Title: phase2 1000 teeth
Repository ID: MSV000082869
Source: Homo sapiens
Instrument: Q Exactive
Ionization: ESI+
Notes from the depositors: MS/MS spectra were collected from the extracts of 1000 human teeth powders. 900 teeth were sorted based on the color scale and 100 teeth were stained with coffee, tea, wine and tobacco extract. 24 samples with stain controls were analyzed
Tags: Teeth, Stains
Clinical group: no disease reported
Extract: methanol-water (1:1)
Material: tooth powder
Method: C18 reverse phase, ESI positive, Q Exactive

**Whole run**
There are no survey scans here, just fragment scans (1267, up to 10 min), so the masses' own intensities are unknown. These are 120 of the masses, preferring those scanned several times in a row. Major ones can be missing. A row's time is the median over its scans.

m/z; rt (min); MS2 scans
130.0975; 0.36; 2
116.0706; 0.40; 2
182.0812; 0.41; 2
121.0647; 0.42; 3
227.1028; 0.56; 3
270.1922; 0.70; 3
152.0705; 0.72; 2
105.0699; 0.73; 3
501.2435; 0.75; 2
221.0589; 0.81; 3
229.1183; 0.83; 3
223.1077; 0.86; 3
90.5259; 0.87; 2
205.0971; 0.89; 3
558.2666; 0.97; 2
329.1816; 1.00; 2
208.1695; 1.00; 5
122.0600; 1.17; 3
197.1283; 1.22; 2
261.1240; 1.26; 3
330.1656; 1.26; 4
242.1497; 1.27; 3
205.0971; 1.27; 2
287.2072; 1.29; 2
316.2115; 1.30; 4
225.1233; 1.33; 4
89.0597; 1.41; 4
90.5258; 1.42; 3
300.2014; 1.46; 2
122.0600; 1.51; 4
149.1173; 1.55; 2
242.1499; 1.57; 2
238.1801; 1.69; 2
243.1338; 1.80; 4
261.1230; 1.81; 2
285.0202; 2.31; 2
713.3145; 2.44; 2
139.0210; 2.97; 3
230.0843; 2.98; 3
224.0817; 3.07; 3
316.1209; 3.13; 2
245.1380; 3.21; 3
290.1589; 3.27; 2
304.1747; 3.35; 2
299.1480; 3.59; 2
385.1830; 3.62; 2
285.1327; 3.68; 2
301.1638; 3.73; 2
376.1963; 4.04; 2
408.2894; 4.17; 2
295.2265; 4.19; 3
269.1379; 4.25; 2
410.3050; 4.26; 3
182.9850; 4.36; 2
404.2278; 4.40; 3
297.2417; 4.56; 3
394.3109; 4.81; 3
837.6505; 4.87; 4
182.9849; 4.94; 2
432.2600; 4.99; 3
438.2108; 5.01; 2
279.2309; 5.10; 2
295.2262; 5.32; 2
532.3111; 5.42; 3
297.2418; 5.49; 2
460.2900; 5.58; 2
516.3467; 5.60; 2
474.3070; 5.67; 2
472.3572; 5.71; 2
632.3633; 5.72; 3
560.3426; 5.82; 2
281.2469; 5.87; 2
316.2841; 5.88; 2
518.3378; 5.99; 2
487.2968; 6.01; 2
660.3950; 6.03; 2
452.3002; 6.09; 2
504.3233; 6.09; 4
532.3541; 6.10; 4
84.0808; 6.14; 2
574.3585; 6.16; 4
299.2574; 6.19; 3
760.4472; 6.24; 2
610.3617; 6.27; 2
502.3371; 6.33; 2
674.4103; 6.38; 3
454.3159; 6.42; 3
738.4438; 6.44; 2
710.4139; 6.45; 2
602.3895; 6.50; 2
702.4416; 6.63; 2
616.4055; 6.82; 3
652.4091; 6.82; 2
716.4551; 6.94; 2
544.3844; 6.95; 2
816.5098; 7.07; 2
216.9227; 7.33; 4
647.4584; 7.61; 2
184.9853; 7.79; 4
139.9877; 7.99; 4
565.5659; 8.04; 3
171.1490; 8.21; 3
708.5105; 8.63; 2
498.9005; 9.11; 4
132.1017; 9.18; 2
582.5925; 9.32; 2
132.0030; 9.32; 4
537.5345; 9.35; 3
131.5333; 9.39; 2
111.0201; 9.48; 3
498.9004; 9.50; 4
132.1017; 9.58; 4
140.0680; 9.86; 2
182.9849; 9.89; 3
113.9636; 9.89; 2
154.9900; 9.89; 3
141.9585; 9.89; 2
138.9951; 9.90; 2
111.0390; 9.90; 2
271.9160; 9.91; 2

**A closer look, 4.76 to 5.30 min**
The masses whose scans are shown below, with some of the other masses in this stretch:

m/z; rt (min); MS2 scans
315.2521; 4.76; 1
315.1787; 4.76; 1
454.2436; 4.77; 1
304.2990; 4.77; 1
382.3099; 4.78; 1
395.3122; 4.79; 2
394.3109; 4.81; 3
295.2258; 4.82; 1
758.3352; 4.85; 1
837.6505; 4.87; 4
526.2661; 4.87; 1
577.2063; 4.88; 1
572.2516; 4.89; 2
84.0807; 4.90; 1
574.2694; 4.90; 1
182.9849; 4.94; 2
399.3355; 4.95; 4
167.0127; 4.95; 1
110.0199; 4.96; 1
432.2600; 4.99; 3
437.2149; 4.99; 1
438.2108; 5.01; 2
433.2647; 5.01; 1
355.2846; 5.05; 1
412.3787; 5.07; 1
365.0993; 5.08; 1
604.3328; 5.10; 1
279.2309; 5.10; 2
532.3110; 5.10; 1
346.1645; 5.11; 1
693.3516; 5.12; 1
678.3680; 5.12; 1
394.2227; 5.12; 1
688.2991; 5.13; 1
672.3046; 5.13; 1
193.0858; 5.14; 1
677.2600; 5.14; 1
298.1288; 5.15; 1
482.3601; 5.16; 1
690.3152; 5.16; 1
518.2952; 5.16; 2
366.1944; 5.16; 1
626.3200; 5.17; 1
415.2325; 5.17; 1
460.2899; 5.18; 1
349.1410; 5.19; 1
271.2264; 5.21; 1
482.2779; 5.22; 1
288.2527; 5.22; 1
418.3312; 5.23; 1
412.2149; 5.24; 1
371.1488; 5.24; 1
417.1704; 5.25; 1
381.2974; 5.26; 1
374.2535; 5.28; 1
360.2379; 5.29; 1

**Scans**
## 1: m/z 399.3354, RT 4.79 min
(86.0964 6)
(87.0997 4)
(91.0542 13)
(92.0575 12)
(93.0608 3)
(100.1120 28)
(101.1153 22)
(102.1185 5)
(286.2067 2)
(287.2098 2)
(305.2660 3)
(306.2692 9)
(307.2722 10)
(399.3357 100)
Fragments with one fitting formula: 100.1120 C6H14N+, 91.0542 C7H7+, 86.0964 C5H12N+. Often a marker: 91.0542 (benzyl or tropylium), 86.0964 (leucine or isoleucine immonium); isomers are possible. Formula: undetermined. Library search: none.

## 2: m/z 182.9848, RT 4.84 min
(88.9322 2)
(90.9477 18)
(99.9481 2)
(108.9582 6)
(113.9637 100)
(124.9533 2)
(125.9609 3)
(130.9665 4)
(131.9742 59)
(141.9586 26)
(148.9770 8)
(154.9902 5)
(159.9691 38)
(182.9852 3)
Likely inorganic or metal-containing ion.

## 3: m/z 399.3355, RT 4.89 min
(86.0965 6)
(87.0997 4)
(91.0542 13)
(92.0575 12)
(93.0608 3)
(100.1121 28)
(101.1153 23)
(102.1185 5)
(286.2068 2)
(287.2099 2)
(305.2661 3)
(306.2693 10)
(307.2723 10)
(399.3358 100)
Fragments with one fitting formula: 100.1121 C6H14N+, 91.0542 C7H7+, 86.0965 C5H12N+. Often a marker: 91.0542 (benzyl or tropylium), 86.0965 (leucine or isoleucine immonium); isomers are possible. Formula: undetermined. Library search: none.

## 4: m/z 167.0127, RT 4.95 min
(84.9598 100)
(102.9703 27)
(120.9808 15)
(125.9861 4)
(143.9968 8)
Likely inorganic or metal-containing ion.

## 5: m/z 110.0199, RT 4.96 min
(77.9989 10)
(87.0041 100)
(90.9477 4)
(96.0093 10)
Likely inorganic or metal-containing ion.

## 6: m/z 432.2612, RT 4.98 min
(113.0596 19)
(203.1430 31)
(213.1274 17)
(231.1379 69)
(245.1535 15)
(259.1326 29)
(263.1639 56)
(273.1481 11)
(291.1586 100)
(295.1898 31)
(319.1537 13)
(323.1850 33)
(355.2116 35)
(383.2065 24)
Fragments with one fitting formula: 113.0596 C6H9O2+. Formula: undetermined. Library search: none.

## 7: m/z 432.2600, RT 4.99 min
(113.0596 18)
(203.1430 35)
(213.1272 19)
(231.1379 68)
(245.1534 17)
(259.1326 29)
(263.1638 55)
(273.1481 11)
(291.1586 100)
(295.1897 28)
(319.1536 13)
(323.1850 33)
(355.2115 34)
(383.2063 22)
Fragments with one fitting formula: 113.0596 C6H9O2+. Formula: undetermined. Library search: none.

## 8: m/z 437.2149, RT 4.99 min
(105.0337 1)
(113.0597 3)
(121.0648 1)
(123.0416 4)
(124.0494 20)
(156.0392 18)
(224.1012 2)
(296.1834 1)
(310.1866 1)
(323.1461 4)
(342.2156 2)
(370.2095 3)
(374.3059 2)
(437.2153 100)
Fragments with one fitting formula: 121.0648 C8H9O+, 113.0597 C6H9O2+. Formula: undetermined. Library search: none.

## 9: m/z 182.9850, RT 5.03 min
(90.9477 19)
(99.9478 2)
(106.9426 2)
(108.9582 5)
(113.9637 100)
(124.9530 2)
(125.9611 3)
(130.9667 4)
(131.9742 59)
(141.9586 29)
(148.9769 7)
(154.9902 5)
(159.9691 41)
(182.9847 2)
Likely inorganic or metal-containing ion.

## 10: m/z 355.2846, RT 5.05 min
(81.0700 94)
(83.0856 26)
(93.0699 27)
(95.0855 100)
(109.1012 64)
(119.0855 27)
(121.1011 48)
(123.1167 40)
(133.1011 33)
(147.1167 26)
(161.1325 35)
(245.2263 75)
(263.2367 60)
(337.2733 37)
Likely formula C21H38O4 ([M+H]+, ion C21H39O4+).
Fragment ions: m/z 81.0700 C6H9+ | m/z 83.0856 C6H11+ | m/z 93.0699 C7H9+ | m/z 95.0855 C7H11+ | m/z 109.1012 C8H13+ | m/z 119.0855 C9H11+ | m/z 121.1011 C9H13+ | m/z 123.1167 C9H15+ | m/z 133.1011 C10H13+ | m/z 147.1167 C11H15+ | m/z 161.1325 C12H17+ | m/z 245.2263 C18H29+ | m/z 263.2367 C18H31O+ loss of C3H8O3 | m/z 337.2733 C21H37O3+ loss of H2O

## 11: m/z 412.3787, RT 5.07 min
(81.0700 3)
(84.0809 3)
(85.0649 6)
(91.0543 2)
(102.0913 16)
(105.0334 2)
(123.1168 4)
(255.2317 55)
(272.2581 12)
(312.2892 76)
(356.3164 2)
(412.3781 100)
Likely formula C25H49NO3 ([M+H]+, ion C25H50NO3+). Class: Fatty Acyls.
Candidates for C25H49NO3 [M+H]+, with the chance of each: CCCCCCCCCCCCCC(=O)OCCN1C(C)(C)CC(O)CC1(C)C (in silico) (18%) | other (82%)
Fragment ions: m/z 84.0809 C5H10N+ | m/z 85.0649 C5H9O+ | m/z 102.0913 C5H12NO+ | m/z 123.1168 C9H15+ | m/z 255.2317 C16H31O2+ loss of C9H19NO | m/z 272.2581 C16H34NO2+ loss of C9H16O | m/z 312.2892 C19H38NO2+ loss of C6H12O | m/z 412.3781 precursor

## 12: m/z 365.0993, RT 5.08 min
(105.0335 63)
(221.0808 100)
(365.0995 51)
Ion formula probably C19H18NaO6+.
Fragment ions: m/z 105.0335 C7H5O+ | m/z 221.0808 C12H13O4+ loss of C7H5NaO2 | m/z 365.0995 precursor

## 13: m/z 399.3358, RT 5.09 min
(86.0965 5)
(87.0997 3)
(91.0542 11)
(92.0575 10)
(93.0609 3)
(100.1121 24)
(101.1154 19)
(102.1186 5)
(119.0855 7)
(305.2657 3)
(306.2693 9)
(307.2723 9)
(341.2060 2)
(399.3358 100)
Fragments with one fitting formula: 119.0855 C9H11+, 100.1121 C6H14N+, 91.0542 C7H7+, 86.0965 C5H12N+. Often a marker: 91.0542 (benzyl or tropylium), 86.0965 (leucine or isoleucine immonium); isomers are possible. Formula: undetermined. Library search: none.

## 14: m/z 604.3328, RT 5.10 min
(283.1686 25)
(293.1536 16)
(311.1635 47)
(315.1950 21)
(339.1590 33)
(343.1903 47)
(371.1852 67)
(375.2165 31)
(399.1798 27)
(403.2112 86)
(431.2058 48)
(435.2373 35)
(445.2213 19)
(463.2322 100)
Ion formula probably C29H50NO12+. This scan alone may not settle the call. Some main peaks are unassigned, so the spectrum may be mixed.

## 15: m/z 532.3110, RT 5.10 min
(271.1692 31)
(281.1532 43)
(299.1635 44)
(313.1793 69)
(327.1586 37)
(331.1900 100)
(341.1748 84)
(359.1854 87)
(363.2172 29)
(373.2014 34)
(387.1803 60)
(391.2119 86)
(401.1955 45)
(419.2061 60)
Formula: undetermined. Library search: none.

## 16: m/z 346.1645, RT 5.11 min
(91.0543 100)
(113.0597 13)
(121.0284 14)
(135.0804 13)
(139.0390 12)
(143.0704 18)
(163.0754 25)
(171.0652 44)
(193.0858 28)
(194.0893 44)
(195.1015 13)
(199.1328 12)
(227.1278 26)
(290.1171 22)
Ion formula probably C19H24NO5+.
Fragment ions: m/z 91.0543 C7H7+ | m/z 113.0597 C6H9O2+ | m/z 121.0284 C7H5O2+ | m/z 135.0804 C9H11O+ | m/z 139.0390 C7H7O3+ | m/z 143.0704 C7H11O3+ | m/z 163.0754 C10H11O2+ loss of C9H13NO3 | m/z 171.0652 C8H11O4+ loss of C11H13NO | m/z 193.0858 C11H13O3+ loss of C8H11NO2 | m/z 195.1015 C11H15O3+ loss of C8H9NO2 | m/z 199.1328 C11H19O3+ loss of C8H5NO2 | m/z 227.1278 C12H19O4+ loss of C7H5NO

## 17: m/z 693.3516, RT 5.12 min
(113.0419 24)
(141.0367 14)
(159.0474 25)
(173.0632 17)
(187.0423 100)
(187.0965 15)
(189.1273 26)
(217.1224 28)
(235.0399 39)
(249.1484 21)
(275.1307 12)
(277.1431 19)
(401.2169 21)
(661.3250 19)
Precursor loses CH4O to 661.3250. Tentative formulas, best first: C33H57O13S+, score 0.44. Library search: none.

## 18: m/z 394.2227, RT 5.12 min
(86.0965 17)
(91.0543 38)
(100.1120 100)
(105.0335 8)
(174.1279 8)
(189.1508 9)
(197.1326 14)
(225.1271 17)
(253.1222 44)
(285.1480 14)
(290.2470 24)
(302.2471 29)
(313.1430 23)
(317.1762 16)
Ion formula probably C16H37NNaO6S+. Another ion of the same compound would help confirm this.
Fragment ions: m/z 86.0965 C5H12N+ | m/z 91.0543 C7H7+ | m/z 100.1120 C6H14N+ | m/z 105.0335 C7H5O+ | m/z 174.1279 C12H16N+ | m/z 317.1762 C14H30NaO4S+ loss of C2H7NO2

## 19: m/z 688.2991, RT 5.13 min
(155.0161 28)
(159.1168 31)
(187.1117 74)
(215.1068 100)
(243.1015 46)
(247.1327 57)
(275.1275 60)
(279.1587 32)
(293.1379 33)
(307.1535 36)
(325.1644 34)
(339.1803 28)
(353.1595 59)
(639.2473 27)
Fragments with one fitting formula: 159.1168 C12H15+. Tentative formulas, best first: C32H50NO13S+, score 0.23. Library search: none.

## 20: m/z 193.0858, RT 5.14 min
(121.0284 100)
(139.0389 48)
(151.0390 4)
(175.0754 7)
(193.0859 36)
Composition C11H13O3+; not identified further.
Fragment ions: m/z 121.0284 C7H5O2+ loss of C4H8O | m/z 139.0389 C7H7O3+ loss of C4H6 | m/z 151.0390 C8H7O3+ loss of C3H6 | m/z 175.0754 C11H11O2+ loss of H2O | m/z 193.0859 precursor

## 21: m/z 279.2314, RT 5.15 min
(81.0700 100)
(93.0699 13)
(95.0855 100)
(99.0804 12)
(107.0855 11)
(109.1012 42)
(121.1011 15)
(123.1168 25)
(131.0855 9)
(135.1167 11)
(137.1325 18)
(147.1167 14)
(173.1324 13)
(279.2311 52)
FA 18:3, C18H30O2, [M+H]+ (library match). Compound class: fatty acid.
Fragment ions: m/z 81.0700 C6H9+ loss of C12H22O2 | m/z 93.0699 C7H9+ loss of C11H22O2 | m/z 95.0855 C7H11+ loss of C11H20O2 | m/z 107.0855 C8H11+ loss of C10H20O2 | m/z 109.1012 C8H13+ loss of C10H18O2 | m/z 121.1011 C9H13+ loss of C9H18O2 | m/z 123.1168 C9H15+ loss of C9H16O2 | m/z 131.0855 C10H11+ | m/z 135.1167 C10H15+ loss of C8H16O2 | m/z 137.1325 C10H17+ loss of C8H14O2 | m/z 147.1167 C11H15+ loss of C7H16O2 | m/z 279.2311 precursor

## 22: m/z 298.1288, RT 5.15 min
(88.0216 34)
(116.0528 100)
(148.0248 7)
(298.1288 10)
Ion formula probably C15H24NOS2+.
Fragment ions: m/z 88.0216 C3H6NS+ | m/z 116.0528 C5H10NS+ loss of C10H14OS | m/z 148.0248 C5H10NS2+ loss of C10H14O | m/z 298.1288 precursor

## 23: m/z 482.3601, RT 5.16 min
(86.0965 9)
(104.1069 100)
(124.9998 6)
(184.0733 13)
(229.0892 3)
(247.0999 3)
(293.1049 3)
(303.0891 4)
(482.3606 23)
Probably LPC O-16:0, C24H52NO6P, as [M+H]+.
Fragment ions: m/z 86.0965 C5H12N+ | m/z 104.1069 C5H14NO+ | m/z 124.9998 C2H6O4P+ | m/z 184.0733 C5H15NO4P+ | m/z 482.3606 precursor

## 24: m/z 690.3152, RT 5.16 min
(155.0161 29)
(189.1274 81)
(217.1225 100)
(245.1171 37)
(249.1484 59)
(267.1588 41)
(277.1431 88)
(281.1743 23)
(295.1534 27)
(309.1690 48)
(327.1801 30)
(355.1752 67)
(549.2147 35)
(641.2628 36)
Formula: undetermined. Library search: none.

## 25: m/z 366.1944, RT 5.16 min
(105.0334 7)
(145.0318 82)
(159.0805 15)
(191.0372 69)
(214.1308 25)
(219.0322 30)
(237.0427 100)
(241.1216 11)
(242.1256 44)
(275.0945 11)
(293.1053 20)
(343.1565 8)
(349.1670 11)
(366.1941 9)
Ion formula probably C16H32NO6S+.
Fragment ions: m/z 105.0334 C7H5O+ | m/z 145.0318 C6H9O2S+ | m/z 159.0805 C11H11O+ | m/z 191.0372 C7H11O4S+ loss of C9H21NO2 | m/z 237.0427 C8H13O6S+ loss of C8H19N | m/z 293.1053 C12H21O6S+ loss of C4H11N | m/z 349.1670 C16H29O6S+ loss of NH3 | m/z 366.1941 precursor

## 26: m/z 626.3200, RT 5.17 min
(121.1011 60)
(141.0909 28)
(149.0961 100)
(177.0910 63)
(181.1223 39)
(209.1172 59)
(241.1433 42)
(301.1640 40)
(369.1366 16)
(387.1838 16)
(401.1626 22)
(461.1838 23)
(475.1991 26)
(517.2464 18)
Fragments with one fitting formula: 149.0961 C10H13O+, 141.0909 C8H13O2+, 121.1011 C9H13+. Formula: undetermined. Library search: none.

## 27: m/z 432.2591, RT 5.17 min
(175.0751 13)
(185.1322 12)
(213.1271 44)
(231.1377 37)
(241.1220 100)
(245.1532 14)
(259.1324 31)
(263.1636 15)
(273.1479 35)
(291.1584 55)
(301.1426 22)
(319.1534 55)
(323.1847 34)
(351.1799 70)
Ion formula probably C21H38NO8+. Another ion of the same compound would help confirm this.
Fragment ions: m/z 175.0751 C11H11O2+ | m/z 185.1322 C14H17+ | m/z 213.1271 C15H17O+ | m/z 231.1377 C15H19O2+ | m/z 301.1426 C18H21O4+ | m/z 319.1534 C18H23O5+ | m/z 323.1847 C18H27O5+ | m/z 351.1799 C19H27O6+

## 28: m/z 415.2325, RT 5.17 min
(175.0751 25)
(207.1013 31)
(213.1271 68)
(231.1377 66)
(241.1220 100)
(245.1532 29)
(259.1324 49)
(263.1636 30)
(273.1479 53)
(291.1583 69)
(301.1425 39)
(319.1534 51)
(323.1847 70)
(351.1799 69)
Likely formula C21H34O8 ([M+H]+, ion C21H35O8+).
Fragment ions: m/z 175.0751 C11H11O2+ | m/z 207.1013 C12H15O3+ | m/z 213.1271 C15H17O+ | m/z 263.1636 C16H23O3+ loss of C5H12O5 | m/z 301.1425 C18H21O4+ | m/z 319.1534 C18H23O5+ | m/z 323.1847 C18H27O5+ loss of C3H8O3 | m/z 351.1799 C19H27O6+

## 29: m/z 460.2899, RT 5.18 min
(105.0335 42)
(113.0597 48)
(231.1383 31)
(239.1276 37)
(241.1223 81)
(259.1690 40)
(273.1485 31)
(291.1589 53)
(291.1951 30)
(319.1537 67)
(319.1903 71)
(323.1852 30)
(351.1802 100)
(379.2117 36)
Fragments with one fitting formula: 113.0597 C6H9O2+. Formula: undetermined. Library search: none.

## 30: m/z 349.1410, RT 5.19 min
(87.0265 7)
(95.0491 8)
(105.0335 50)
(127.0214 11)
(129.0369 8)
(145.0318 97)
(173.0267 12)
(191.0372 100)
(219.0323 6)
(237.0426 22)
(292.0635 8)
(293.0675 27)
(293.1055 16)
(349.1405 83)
Ion formula probably C20H22NaO4+. Another ion of the same compound would help confirm this. Some main peaks are unassigned, so the spectrum may be mixed.

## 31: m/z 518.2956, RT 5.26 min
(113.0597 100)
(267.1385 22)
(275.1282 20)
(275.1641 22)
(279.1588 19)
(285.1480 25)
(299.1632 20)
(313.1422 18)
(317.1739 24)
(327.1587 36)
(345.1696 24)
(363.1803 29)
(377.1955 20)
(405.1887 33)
Ion formula probably C25H44NO10+. This scan alone may not settle the call.

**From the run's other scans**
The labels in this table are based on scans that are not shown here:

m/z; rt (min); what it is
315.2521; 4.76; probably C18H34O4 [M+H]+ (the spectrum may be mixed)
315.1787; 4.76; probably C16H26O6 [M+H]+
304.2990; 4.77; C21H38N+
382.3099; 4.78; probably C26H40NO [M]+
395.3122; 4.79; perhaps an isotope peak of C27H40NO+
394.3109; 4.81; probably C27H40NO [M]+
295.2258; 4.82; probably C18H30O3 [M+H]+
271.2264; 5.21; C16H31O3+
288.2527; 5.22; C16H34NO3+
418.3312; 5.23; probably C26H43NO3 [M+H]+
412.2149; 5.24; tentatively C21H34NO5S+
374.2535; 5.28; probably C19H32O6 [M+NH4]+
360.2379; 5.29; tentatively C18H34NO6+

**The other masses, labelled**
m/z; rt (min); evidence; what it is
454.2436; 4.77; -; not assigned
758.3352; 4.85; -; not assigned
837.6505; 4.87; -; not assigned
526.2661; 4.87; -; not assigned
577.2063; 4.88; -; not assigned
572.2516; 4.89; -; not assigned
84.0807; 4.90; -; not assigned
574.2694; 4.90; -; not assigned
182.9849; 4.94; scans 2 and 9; probably an inorganic or metal-containing ion
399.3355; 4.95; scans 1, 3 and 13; not assigned
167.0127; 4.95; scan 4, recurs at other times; probably an inorganic or metal-containing ion (perhaps background, or a peak's tail)
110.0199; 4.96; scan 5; probably an inorganic or metal-containing ion
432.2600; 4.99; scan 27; tentatively C21H38NO8+
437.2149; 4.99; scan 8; not assigned
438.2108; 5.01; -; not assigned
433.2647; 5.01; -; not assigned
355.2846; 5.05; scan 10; probably C21H38O4 [M+H]+
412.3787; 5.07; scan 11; probably C25H49NO3 [M+H]+
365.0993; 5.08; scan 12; tentatively C19H18NaO6+
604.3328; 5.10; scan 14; tentatively C29H50NO12+ (the spectrum may be mixed)
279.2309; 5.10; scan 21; putatively FA 18:3, C18H30O2 [M+H]+
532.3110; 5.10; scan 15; not assigned
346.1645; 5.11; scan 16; tentatively C19H24NO5+
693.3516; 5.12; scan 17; not assigned
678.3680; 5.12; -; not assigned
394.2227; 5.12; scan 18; tentatively C16H37NNaO6S+
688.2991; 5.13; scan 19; not assigned
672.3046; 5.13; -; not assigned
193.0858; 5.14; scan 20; C11H13O3+
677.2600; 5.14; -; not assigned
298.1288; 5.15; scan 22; tentatively C15H24NOS2+
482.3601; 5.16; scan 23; likely LPC O-16:0, C24H52NO6P [M+H]+
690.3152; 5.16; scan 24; not assigned
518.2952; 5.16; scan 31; tentatively C25H44NO10+
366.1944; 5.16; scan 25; tentatively C16H32NO6S+
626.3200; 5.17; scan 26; not assigned
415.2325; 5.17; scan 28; probably C21H34O8 [M+H]+
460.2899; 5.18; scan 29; not assigned
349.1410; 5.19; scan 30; tentatively C20H22NaO4+ (the spectrum may be mixed)
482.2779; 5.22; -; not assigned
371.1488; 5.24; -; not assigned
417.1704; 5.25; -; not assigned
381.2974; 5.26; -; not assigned